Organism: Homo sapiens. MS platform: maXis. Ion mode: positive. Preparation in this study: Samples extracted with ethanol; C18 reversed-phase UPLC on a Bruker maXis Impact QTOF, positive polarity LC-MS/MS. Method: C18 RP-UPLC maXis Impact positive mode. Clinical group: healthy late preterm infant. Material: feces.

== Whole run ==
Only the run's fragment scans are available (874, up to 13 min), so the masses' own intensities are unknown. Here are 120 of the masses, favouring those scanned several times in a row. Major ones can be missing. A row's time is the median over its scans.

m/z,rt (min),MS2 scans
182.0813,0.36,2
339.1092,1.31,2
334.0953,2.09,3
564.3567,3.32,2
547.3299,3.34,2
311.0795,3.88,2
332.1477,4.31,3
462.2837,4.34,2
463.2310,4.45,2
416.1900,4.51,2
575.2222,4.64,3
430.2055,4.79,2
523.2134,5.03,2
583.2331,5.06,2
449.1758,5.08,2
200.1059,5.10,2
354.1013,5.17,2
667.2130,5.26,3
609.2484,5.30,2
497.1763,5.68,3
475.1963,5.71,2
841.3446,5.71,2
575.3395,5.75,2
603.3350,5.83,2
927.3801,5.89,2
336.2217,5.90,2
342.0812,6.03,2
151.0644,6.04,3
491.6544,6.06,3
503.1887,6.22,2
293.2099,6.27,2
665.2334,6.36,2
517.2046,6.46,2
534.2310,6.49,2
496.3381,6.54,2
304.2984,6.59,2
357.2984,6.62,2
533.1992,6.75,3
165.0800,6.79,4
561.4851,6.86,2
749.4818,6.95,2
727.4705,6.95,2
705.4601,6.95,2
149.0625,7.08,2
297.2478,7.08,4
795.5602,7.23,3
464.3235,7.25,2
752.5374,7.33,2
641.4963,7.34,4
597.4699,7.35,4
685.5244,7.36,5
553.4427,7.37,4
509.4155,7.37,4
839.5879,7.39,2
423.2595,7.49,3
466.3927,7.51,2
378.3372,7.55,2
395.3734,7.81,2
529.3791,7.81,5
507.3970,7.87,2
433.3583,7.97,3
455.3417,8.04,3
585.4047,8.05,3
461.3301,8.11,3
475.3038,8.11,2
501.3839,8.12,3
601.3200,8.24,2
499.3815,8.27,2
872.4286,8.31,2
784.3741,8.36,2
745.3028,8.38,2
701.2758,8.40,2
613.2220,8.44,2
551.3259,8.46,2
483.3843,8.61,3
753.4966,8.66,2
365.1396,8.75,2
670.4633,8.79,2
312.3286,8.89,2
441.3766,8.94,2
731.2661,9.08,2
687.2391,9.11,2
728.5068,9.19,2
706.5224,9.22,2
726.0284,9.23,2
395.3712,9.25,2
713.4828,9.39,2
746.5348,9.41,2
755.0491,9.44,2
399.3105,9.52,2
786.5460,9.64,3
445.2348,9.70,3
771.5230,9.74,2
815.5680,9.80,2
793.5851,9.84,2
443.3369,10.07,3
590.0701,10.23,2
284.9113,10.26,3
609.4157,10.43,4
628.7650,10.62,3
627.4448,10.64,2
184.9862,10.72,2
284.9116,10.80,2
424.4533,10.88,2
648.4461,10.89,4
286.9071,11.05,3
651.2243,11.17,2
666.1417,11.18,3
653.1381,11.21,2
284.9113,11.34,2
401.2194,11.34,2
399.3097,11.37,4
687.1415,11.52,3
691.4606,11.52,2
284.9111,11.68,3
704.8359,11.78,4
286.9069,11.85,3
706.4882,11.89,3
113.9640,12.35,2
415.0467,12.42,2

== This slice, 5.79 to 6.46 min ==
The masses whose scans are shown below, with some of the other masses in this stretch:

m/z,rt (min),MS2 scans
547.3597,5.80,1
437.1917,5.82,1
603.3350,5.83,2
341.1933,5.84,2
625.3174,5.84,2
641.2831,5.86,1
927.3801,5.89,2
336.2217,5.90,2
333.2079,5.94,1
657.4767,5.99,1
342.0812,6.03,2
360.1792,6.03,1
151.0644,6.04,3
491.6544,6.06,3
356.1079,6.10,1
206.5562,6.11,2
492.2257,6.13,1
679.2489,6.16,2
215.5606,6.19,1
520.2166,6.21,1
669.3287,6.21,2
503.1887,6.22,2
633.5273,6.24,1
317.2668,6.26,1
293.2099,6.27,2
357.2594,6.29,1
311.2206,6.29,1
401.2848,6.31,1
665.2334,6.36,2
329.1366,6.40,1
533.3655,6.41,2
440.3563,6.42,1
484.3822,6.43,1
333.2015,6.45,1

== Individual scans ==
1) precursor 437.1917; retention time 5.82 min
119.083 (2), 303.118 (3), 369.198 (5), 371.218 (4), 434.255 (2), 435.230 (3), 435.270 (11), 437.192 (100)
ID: Tentative composition C24H30NaO6+. This scan alone may not settle the call.

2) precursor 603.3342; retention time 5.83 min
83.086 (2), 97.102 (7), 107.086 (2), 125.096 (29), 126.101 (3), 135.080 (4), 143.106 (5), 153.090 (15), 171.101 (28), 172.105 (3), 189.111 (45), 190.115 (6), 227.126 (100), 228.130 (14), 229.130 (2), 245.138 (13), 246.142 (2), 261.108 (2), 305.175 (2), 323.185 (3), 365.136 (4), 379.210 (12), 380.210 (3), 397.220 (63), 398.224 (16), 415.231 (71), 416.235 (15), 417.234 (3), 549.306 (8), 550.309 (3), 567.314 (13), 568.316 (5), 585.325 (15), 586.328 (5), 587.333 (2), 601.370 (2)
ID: Ion formula C30H51O12+; adduct and structure open.
Peaks: 585.325 = C30H49O11+ (H2O lost); 567.314 = C30H47O10+ (2 H2O lost); 549.306 = C30H45O9+ (3 H2O lost); 415.231 = C21H35O8+ (C9H16O4 lost); 397.220 = C21H33O7+; 379.210 = C21H31O6+; 245.138 = C12H21O5+; 189.111 = C9H17O4+; 171.101 = C9H15O3+; 153.090 = C9H13O2+; 143.106 = C8H15O2+; 125.096 = C8H13O+; 97.102 = C7H13+

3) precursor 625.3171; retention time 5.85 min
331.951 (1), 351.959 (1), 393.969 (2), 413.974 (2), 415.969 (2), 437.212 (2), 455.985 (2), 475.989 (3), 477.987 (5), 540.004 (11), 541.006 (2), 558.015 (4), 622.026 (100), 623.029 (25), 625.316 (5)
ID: Tentative composition C30H50NaO12+. This scan alone may not settle the call. Much of the strong signal is not assigned to this ion.

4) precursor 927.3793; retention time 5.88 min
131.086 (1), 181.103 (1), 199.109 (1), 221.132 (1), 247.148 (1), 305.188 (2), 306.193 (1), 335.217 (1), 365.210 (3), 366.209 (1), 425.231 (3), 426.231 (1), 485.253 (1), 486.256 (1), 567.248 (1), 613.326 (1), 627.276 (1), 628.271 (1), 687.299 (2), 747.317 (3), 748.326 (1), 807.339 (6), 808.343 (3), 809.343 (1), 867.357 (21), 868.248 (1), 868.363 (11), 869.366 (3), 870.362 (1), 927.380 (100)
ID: Precursor loses C2H4O2 to 867.357, C6H12O6 to 747.317.

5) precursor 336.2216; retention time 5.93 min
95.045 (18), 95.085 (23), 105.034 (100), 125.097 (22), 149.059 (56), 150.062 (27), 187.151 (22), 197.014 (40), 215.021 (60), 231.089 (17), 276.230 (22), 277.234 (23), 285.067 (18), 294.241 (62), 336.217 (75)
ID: Low-mass fragments fit 125.097 C8H13O+, 95.085 C7H11+.

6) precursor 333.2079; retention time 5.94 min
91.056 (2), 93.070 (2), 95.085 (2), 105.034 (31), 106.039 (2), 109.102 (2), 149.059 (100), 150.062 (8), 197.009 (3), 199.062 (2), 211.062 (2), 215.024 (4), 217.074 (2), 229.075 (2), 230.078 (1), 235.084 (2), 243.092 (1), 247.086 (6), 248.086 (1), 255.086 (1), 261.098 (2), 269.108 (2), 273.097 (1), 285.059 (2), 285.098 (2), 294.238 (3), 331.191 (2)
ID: Formula candidates: C17H33O4S+ 0.50.

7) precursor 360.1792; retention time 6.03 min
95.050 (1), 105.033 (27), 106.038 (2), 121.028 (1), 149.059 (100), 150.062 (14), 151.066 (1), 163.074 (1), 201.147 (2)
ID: Tentative composition C20H26NO5+.
Peaks: 149.059 = C9H9O2+; 105.033 = C7H5O+

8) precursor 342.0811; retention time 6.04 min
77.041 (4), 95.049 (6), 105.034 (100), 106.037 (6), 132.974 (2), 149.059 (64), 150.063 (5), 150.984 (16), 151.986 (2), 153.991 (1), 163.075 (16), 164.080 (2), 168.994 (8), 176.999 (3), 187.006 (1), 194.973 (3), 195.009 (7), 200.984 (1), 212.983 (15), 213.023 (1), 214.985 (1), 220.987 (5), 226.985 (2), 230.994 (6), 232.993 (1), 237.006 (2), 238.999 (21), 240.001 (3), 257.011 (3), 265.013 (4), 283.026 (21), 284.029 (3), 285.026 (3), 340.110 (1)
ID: Formula candidates: C9H23NNaO7P2+ 0.22. Low-mass fragments fit 95.049 C6H7O+.

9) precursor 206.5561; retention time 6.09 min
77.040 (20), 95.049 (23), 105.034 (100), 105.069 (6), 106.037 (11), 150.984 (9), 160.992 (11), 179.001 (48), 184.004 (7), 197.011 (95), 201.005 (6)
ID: Not annotated.

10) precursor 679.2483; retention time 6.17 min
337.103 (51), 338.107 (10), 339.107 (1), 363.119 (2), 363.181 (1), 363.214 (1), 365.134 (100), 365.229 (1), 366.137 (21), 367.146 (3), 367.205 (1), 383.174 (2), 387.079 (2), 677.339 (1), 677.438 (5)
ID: Tentative composition C38H40NaO10+. Another ion of the same compound would help confirm this.
Peaks: 365.134 = C20H22NaO5+; 337.103 = C18H18NaO5+

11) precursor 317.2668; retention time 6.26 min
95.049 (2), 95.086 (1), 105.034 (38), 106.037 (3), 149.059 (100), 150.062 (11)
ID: C18H37O4+; most likely C18H36O4 as [M+H]+. No structure assigned.

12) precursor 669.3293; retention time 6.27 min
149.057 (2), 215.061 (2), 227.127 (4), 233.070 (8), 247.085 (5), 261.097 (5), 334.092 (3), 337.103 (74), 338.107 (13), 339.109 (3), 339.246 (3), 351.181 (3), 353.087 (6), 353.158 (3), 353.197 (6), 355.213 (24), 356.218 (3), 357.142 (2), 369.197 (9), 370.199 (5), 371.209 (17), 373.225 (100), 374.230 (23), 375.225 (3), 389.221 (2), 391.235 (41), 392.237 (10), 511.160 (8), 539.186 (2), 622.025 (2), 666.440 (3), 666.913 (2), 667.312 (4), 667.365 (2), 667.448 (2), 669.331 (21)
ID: Formula candidates: C41H46N2NaO5+ 0.11.

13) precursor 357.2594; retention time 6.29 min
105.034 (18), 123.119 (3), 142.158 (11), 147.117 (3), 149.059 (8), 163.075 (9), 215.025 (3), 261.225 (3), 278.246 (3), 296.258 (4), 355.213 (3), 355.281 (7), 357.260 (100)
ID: Low-mass fragments fit 147.117 C11H15+, 142.158 C9H20N+.

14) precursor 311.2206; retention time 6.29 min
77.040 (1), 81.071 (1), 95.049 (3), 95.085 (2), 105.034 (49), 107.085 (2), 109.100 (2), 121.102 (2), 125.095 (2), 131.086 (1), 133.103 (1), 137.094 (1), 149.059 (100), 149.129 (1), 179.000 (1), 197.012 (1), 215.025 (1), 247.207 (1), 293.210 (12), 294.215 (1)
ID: Ion formula C18H31O4+; adduct and structure open. This scan alone may not settle the call.
Peaks: 293.210 = C18H29O3+ (H2O lost); 149.059 = C9H9O2+; 105.034 = C7H5O+

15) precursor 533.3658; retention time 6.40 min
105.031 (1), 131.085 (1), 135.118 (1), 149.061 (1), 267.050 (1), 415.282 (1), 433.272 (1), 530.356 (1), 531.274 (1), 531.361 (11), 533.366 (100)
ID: Tentative composition C26H54NaO9+. Another ion of the same compound would help confirm this.

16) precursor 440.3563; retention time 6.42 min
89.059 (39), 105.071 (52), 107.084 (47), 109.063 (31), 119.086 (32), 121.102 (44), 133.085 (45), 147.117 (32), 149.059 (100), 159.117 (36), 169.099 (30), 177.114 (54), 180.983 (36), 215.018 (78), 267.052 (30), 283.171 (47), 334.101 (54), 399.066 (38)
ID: Tentative composition C22H50NO7+.

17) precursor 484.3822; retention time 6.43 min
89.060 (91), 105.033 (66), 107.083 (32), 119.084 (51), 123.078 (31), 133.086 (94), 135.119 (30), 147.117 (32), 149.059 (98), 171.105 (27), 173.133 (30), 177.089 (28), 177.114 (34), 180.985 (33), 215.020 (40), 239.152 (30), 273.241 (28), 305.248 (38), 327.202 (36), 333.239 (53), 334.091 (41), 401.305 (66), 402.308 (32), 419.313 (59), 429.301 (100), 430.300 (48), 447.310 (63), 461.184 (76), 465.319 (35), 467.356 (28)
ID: Tentative composition C24H54NO8+.

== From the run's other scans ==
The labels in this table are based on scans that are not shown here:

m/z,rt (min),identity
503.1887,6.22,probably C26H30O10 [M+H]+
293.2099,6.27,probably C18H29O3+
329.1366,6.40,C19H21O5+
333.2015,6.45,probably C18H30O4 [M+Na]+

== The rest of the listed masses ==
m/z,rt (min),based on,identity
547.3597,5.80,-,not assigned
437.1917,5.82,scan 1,tentatively C24H30NaO6+
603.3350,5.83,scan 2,C30H51O12+
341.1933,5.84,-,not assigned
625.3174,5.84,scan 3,tentatively C30H50NaO12+ (the spectrum may be mixed)
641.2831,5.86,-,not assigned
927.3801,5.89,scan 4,not assigned
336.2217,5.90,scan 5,not assigned
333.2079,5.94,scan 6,not assigned
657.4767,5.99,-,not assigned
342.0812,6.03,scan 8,not assigned
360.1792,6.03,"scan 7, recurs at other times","tentatively C20H26NO5+ (perhaps background, or a peak's tail)"
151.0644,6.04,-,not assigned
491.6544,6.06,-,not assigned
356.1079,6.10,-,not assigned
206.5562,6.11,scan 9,not assigned
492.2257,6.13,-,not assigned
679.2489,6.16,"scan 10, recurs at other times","tentatively C38H40NaO10+ (perhaps background, or a peak's tail)"
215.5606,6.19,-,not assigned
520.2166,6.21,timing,probably [M+NH4]+ of the molecule that gives 503.1887 (C26H30O10)
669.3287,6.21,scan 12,not assigned
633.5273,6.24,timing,probably [2M+H]+ of the molecule that gives 317.2668 (C18H36O4)
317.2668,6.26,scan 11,probably C18H36O4 [M+H]+
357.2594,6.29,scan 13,not assigned
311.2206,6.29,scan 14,probably C18H31O4+
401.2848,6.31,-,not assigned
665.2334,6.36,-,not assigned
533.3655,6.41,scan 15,tentatively C26H54NaO9+
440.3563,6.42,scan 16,tentatively C22H50NO7+
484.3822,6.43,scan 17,tentatively C24H54NO8+

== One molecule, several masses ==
- At 6.22 min, 2 masses probably come from one molecule, C26H30O10: 503.1887 [M+H]+ and 520.2166 [M+NH4]+.
- At 6.26 min, 2 masses probably come from one molecule, C18H36O4: 317.2668 [M+H]+ and 633.5273 [2M+H]+.